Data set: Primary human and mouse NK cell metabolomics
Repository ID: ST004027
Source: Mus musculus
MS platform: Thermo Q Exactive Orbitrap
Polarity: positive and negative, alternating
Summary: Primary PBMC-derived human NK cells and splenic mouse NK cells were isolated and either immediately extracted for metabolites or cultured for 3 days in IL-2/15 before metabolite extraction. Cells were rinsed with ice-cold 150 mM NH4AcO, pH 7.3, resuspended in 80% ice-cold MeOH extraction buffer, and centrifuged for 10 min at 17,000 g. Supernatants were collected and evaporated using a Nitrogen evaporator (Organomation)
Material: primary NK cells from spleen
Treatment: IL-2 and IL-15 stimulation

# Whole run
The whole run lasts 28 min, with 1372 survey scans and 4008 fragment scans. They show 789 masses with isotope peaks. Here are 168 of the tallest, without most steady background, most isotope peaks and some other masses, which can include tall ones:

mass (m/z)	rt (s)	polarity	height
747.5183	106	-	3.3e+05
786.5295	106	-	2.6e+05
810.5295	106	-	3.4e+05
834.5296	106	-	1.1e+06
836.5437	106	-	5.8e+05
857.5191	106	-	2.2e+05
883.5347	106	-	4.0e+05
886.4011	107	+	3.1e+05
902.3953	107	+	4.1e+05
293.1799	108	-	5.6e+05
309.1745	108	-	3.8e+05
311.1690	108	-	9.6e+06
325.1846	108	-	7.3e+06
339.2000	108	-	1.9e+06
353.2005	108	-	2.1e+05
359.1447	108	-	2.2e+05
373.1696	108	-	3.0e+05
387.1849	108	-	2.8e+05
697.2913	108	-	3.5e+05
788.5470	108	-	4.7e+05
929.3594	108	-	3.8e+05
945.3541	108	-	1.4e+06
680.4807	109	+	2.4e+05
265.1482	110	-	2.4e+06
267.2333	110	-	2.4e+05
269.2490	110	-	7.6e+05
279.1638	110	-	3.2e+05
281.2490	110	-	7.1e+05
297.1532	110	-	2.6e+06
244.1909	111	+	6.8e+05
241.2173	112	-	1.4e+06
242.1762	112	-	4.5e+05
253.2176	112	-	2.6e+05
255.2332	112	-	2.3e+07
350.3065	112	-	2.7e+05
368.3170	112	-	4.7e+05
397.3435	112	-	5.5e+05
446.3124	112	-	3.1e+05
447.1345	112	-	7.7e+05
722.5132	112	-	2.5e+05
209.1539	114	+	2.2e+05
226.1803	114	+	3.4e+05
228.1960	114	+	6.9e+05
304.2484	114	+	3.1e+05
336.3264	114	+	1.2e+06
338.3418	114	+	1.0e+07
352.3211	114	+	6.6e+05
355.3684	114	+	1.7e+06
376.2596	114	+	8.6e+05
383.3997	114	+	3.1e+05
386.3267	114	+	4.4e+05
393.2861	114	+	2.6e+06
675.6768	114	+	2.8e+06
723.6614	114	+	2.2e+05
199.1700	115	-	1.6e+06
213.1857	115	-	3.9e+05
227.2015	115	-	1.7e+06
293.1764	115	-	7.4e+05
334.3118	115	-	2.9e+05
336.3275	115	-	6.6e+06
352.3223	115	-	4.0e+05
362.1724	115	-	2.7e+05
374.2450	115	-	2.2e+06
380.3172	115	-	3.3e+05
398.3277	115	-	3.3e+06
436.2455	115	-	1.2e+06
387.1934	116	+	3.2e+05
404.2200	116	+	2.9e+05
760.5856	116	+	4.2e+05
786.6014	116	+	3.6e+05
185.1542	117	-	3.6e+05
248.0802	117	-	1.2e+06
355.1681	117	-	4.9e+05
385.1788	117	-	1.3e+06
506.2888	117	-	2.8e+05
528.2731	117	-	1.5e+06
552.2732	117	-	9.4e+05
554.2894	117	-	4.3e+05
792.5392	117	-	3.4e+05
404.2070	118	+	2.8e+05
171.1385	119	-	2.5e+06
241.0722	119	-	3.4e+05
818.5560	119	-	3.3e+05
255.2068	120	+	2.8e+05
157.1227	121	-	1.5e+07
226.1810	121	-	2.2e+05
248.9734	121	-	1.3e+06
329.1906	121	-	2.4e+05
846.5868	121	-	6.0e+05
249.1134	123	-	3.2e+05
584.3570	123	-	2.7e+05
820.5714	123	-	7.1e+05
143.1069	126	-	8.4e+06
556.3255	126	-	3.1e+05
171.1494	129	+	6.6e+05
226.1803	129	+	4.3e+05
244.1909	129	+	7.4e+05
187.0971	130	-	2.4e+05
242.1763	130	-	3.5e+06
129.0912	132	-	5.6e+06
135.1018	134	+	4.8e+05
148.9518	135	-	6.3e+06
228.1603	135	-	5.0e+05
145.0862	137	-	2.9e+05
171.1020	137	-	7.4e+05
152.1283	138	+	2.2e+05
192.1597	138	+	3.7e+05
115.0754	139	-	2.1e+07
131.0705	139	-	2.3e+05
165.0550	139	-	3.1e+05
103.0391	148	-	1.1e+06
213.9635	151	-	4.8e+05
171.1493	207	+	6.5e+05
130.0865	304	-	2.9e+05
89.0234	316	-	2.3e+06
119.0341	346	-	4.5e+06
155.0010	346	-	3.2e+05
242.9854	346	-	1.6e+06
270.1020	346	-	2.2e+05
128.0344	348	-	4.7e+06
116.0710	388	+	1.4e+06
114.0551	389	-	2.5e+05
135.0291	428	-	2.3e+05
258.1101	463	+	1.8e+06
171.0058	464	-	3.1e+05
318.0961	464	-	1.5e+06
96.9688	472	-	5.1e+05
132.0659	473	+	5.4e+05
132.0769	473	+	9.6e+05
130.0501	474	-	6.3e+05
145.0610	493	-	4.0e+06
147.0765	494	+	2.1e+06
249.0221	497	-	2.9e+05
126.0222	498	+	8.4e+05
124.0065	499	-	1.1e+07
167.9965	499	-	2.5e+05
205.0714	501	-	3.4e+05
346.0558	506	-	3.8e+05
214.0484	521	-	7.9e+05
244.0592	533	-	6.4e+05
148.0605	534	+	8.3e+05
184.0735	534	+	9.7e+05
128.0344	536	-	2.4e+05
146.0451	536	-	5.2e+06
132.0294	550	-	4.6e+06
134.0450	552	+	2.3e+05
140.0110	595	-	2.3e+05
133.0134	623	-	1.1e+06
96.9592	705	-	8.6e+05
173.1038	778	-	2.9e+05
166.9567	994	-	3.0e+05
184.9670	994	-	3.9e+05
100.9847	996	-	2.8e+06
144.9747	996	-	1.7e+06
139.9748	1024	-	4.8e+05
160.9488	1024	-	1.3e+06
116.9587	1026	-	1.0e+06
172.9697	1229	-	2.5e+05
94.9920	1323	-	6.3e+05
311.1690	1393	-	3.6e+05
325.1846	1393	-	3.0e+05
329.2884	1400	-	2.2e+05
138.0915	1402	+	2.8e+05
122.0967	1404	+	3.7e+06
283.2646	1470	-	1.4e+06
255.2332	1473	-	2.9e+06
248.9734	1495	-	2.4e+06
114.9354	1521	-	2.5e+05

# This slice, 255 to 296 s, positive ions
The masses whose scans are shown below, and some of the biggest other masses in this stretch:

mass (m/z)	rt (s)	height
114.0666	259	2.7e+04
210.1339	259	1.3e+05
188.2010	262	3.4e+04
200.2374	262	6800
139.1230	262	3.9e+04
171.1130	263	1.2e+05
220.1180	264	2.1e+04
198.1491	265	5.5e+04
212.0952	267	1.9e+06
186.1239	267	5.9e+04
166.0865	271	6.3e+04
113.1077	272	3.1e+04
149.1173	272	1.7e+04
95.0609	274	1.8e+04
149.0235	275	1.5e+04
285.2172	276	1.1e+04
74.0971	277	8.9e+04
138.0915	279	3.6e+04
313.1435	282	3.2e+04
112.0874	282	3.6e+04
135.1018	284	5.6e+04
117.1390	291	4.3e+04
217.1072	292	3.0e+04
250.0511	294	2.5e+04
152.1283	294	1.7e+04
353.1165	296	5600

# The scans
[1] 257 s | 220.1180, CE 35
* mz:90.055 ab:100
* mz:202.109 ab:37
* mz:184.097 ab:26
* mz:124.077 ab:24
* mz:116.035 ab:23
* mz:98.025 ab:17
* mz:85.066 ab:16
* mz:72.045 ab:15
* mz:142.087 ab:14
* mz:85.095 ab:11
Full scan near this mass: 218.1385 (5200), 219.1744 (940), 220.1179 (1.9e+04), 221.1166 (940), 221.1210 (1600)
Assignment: Neutral formula C9H17NO5 ([M+H]+); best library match pantothenic acid, SMILES CC(C)(CO)C(O)C(=O)NCCC(=O)O.
Annotated peaks: 72.045 C3H6NO+; 85.066 C5H9O+; 90.055 C3H8NO2+; 98.025 C4H4NO2+; 116.035 C4H6NO3+; 124.077 C7H10NO+; 142.087 C7H12NO2+ loss of C2H6O3; 184.097 C9H14NO3+ loss of 2 H2O; 202.109 C9H16NO4+ loss of H2O

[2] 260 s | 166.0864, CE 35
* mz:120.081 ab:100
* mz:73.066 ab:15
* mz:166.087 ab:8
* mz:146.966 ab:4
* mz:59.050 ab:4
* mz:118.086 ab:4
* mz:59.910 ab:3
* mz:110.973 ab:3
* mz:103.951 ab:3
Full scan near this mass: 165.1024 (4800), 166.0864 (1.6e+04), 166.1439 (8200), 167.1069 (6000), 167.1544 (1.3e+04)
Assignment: Likely Phenylalanine, NC(Cc1ccccc1)C(=O)O (C9H11NO2, [M+H]+).
Annotated peaks: 73.066 C4H9O+ loss of C5H3NO; 120.081 C8H10N+ phenylalanine immonium; 166.087 precursor
Ranked candidates for C9H11NO2 [M+H]+: 79% Phenylalanine, NC(Cc1ccccc1)C(=O)O; 6% phenyl-Alanine, CC(Nc1ccccc1)C(=O)O; 15% none of these

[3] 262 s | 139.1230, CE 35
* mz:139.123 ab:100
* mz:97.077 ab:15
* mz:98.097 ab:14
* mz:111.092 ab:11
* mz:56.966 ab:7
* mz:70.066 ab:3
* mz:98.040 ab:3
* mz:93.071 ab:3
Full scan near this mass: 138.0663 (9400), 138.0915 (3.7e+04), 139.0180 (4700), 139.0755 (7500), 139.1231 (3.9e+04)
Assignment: Ion formula probably C8H15N2+. The call may need more than this one scan.
Annotated peaks: 70.066 C4H8N+ loss of C4H7N; 93.071 C7H9+ loss of CH6N2; 97.077 C5H9N2+ loss of C3H6; 98.097 C6H12N+ loss of C2H3N; 111.092 C6H11N2+ loss of C2H4; 139.123 precursor

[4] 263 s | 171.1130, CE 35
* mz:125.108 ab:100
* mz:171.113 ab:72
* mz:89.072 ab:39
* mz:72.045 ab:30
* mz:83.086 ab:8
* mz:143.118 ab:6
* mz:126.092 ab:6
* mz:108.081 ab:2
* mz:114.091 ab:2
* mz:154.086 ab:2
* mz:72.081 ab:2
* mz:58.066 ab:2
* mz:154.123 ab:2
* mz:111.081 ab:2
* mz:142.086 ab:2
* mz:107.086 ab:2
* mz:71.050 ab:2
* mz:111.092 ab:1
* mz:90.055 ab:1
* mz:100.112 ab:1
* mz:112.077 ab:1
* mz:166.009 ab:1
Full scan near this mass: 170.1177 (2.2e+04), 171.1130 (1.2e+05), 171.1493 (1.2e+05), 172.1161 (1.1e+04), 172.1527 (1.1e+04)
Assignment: Composition C8H15N2O2+; not identified further.
Annotated peaks: 72.045 C3H6NO+ loss of C5H9NO; 83.086 C6H11+ loss of C2H4N2O2; 89.072 C3H9N2O+ loss of C5H6O; 125.108 C7H13N2+ loss of CH2O2; 126.092 C7H12NO+ loss of CH3NO; 143.118 C7H15N2O+ loss of CO; 171.113 precursor

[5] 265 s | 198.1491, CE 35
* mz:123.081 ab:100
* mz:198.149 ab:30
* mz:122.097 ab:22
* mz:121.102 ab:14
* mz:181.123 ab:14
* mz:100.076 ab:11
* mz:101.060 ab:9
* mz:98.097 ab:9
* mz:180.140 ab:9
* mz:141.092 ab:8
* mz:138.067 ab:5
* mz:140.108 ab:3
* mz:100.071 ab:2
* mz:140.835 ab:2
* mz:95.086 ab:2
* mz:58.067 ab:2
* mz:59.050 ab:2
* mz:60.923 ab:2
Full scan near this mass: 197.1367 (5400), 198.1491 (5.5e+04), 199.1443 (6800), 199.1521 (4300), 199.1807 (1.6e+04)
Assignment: Composition C11H20NO2+; not identified further.
Annotated peaks: 98.097 C6H12N+; 100.076 C5H10NO+ loss of C6H10O; 101.060 C5H9O2+ loss of C6H11N; 121.102 C9H13+ loss of C2H7NO2; 122.097 C8H12N+ loss of C3H8O2; 123.081 C8H11O+ loss of C3H9NO; 141.092 C8H13O2+ loss of C3H7N; 180.140 C11H18NO+ loss of H2O; 181.123 C11H17O2+ loss of NH3; 198.149 precursor

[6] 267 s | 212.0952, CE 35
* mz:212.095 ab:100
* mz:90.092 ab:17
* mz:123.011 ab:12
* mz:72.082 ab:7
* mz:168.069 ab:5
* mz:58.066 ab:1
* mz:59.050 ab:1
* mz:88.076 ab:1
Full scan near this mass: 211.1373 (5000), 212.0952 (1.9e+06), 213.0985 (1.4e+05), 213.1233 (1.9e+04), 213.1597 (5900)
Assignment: Composition C7H18NO4S+; not identified further. Likely class: Organic sulfonic acids and derivatives.
Annotated peaks: 72.082 C4H10N+; 90.092 C4H12NO+; 123.011 C3H7O3S+ loss of C4H11NO; 168.069 C5H14NO3S+ loss of C2H4O; 212.095 precursor

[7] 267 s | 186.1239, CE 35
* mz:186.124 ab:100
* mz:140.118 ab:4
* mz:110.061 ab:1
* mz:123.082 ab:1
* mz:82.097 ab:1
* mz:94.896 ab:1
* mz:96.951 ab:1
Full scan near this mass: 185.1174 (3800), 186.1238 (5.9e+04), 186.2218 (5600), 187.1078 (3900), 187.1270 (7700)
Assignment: Precursor loses CH2O2 to 140.118. Formula candidates: C8H16N3O2+ 0.59. If right, neutral C8H15N3O2, [M+H]+. Assuming C8H16N3O2+: fragment formulas: 140.118 C7H14N3+, 110.061 C6H8NO+. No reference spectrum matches.

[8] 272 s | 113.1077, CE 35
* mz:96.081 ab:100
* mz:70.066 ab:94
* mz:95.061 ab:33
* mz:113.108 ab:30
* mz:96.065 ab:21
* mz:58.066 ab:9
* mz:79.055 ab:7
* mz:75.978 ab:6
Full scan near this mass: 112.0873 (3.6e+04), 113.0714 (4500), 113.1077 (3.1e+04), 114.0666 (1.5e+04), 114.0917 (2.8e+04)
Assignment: C6H13N2+; most likely C6H12N2 as [M+H]+. No structure assigned.
Annotated peaks: 58.066 C3H8N+ loss of C3H5N; 70.066 C4H8N+ loss of C2H5N; 96.081 C6H10N+ loss of NH3; 113.108 precursor

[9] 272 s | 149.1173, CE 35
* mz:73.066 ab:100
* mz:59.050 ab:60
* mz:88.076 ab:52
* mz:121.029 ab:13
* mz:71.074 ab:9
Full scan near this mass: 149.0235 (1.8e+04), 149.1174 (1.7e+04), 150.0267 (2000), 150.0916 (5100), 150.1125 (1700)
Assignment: C7H17O3+; most likely C7H16O3 as [M+H]+. No structure assigned. The spectrum may be mixed.
Annotated peaks: 59.050 C3H7O+ loss of C4H10O2; 73.066 C4H9O+ loss of C3H8O2

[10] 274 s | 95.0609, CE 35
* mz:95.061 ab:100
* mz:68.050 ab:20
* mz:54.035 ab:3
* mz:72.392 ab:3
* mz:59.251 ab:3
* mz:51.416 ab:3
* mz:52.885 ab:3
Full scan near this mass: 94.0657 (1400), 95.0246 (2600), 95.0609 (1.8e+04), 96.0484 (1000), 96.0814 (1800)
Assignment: C5H7N2+; most likely C5H6N2 as [M+H]+. No structure assigned.
Annotated peaks: 54.035 C3H4N+ loss of C2H3N; 68.050 C4H6N+ loss of HCN; 95.061 precursor
Ranked candidates for C5H6N2 [M+H]+: 13% 1-Vinylimidazole, C=Cn1ccnc1; 4% 3-Pyridinamine, Nc1cccnc1; 83% none of these

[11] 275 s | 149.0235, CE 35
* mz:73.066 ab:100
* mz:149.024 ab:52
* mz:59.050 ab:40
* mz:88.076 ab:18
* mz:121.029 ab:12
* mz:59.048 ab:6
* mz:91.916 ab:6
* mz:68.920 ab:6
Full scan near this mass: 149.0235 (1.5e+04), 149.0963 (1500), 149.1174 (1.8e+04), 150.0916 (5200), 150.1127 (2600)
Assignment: No confident formula. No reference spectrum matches. The spectrum may be mixed.

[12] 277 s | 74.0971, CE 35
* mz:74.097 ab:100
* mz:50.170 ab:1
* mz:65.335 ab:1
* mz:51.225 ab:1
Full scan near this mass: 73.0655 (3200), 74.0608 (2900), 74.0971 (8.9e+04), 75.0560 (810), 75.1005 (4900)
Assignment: Composition C4H12N+; not identified further. May be an in-source fragment.

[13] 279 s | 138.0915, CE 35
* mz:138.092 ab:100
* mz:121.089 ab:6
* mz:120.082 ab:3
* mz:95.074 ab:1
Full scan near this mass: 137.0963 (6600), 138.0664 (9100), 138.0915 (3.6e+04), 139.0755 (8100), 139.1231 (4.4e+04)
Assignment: C8H12NO+; most likely C8H11NO as [M+H]+. No structure assigned.
Annotated peaks: 120.082 C8H10N+ loss of H2O; 138.092 precursor
Ranked candidates: 12% 1-hydroxy-3,4,5-trimethylpyridin-1-ium, Cc1c[n+](O)cc(C)c1C as [M]+; 5% 2,4,5-trimethyl-1-oxidopyridin-1-ium, Cc1cc(C)[n+]([O-])cc1C as [M+H]+; 4% 2,4,6-Trimethylpyridine 1-oxide, Cc1cc(C)[n+]([O-])c(C)c1 as [M+H]+; 3% 1-hydroxy-2,3,6-trimethylpyridin-1-ium, Cc1ccc(C)[n+](O)c1C as [M]+; 76% none of these

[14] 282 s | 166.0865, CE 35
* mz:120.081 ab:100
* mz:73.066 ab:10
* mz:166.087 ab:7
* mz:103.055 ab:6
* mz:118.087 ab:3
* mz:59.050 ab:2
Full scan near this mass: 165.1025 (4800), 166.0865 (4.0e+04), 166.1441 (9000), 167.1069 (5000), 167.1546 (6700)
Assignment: C9H12NO2+; most likely C9H11NO2 as [M+H]+. No structure assigned.
Annotated peaks: 73.066 C4H9O+ loss of C5H3NO; 103.055 C8H7+ loss of CH5NO2; 120.081 C8H10N+ loss of CH2O2; 166.087 precursor
Ranked candidates for C9H11NO2 [M+H]+: 36% Phenylalanine, NC(Cc1ccccc1)C(=O)O; 64% none of these

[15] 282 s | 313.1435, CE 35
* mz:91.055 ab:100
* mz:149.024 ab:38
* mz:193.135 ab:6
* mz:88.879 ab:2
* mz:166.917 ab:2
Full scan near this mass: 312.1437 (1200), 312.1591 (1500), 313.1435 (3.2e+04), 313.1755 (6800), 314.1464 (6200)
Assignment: Likely Benzyl butyl phthalate, CCCCOC(=O)c1ccccc1C(=O)OCc1ccccc1 or a close isomer (C19H20O4, [M+H]+). Likely class: Benzene and substituted derivatives.
Annotated peaks: 91.055 C7H7+; 149.024 C8H5O3+

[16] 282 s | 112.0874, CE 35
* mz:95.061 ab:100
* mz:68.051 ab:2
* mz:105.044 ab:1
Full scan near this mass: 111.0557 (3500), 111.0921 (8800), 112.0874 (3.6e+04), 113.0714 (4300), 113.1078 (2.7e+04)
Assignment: C5H10N3+; most likely C5H9N3 as [M+H]+. No structure assigned.
Annotated peaks: 95.061 C5H7N2+ loss of NH3
Ranked candidates for C5H9N3 [M+H]+: 36% Betazole, NCCc1ccn[nH]1; 5% Histamine, NCCc1c[nH]cn1; 59% none of these

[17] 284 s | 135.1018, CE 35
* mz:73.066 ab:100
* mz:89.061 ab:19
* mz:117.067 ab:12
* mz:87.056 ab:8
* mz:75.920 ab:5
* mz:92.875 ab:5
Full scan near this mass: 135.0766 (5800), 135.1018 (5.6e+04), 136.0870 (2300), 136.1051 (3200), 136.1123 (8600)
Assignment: [M+H]+ of C6H14O3; best candidate, uncertain: 2-(2-Ethoxyethoxy)ethanol, CCOCCOCCO.
Annotated peaks: 73.066 C4H9O+ loss of C2H6O2; 89.061 C4H9O2+ loss of C2H6O
Ranked candidates for C6H14O3 [M+H]+: 53% 2-(2-Ethoxyethoxy)ethanol, CCOCCOCCO; 47% none of these

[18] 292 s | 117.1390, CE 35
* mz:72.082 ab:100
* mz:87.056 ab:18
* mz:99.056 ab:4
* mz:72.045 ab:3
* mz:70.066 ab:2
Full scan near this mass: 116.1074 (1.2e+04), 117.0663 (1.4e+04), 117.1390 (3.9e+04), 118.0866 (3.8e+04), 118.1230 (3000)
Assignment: C6H17N2+; most likely C6H16N2 as [M+H]+. No structure assigned.
Annotated peaks: 72.082 C4H10N+ loss of C2H7N
Ranked candidates for C6H16N2 [M+H]+: 37% Tetramethylethylenediamine, CN(C)CCN(C)C; 6% N,N'-Diethylethylenediamine, CCNCCNCC; 4% 4-(ethylamino)-n-butylamine, CCNCCCCN; 53% none of these

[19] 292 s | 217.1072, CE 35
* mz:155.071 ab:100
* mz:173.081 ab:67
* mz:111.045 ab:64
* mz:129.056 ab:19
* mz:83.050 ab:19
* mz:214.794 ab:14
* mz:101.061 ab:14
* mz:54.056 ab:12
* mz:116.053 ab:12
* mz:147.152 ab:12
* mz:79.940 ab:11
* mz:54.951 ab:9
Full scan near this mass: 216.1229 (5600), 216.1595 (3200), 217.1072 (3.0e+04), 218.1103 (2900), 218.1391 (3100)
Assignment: Tentatively Lactone G (AA-DEG), O=C1CCCCC(=O)OCCOCCO1 or a related isomer (C10H16O5, [M+H]+).
Annotated peaks: 83.050 C5H7O+; 101.061 C5H9O2+; 111.045 C6H7O2+; 129.056 C6H9O3+ loss of C4H8O2; 155.071 C8H11O3+ loss of C2H6O2; 173.081 C8H13O4+ loss of C2H4O
Ranked candidates for C10H16O5 [M+H]+: 30% Lactone G (AA-DEG), O=C1CCCCC(=O)OCCOCCO1; 70% none of these

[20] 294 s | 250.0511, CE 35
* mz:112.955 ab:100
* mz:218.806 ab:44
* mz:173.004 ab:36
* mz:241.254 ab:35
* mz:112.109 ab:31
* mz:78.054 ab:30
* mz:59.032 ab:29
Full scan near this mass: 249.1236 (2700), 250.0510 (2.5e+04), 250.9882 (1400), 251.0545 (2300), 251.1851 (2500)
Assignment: Ion formula probably C7H17KNO4S+. This ion alone may not settle the call. Much of the strong signal is not assigned to this ion.

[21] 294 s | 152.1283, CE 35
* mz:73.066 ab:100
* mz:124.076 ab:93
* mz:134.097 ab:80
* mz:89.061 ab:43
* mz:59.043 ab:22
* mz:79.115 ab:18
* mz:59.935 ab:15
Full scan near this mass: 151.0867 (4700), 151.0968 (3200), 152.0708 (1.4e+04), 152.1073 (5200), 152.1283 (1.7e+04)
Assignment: Tentatively 2-(2-Ethoxyethoxy)ethanol, CCOCCOCCO or a related isomer (C6H14O3, [M+NH4]+). The spectrum may be mixed.

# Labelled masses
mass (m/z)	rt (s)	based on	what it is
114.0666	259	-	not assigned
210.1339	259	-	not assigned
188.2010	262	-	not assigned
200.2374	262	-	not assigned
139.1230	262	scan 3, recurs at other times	tentatively C8H15N2+ (perhaps background, or a peak's tail)
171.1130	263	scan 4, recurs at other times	C8H15N2O2+ (perhaps background, or a peak's tail)
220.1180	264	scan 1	putatively pantothenic acid, C9H17NO5 [M+H]+
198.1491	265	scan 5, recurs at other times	C11H20NO2+ (perhaps background, or a peak's tail)
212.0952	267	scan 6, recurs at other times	C7H18NO4S+ (perhaps background, or a peak's tail)
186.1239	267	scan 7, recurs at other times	not assigned (perhaps background, or a peak's tail)
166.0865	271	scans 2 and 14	likely Phenylalanine, C9H11NO2 [M+H]+
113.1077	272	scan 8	probably C6H12N2 [M+H]+
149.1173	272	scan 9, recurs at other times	probably C7H16O3 [M+H]+ (the spectrum may be mixed) (perhaps background, or a peak's tail)
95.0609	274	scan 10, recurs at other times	probably C5H6N2 [M+H]+ (perhaps background, or a peak's tail)
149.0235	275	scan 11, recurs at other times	not assigned (perhaps background, or a peak's tail)
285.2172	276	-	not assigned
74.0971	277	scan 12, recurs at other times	probably C4H12N+ (perhaps background, or a peak's tail)
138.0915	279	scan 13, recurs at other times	probably C8H11NO [M+H]+ (perhaps background, or a peak's tail)
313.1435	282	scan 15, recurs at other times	likely Benzyl butyl phthalate or an isomer, C19H20O4 [M+H]+, usually a lab contaminant (perhaps background, or a peak's tail)
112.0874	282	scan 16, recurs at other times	probably C5H9N3 [M+H]+ (perhaps background, or a peak's tail)
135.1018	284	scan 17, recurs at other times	tentatively 2-(2-Ethoxyethoxy)ethanol, C6H14O3 [M+H]+, usually a lab contaminant (perhaps background, or a peak's tail)
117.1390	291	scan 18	probably C6H16N2 [M+H]+
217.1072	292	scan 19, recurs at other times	tentatively Lactone G (AA-DEG) or an isomer, C10H16O5 [M+H]+, usually a lab contaminant (perhaps background, or a peak's tail)
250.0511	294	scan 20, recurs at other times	tentatively C7H17KNO4S+ (the spectrum may be mixed) (perhaps background, or a peak's tail)
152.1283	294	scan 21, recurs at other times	tentatively 2-(2-Ethoxyethoxy)ethanol or an isomer, C6H14O3 [M+NH4]+ (the spectrum may be mixed), usually a lab contaminant (perhaps background, or a peak's tail)
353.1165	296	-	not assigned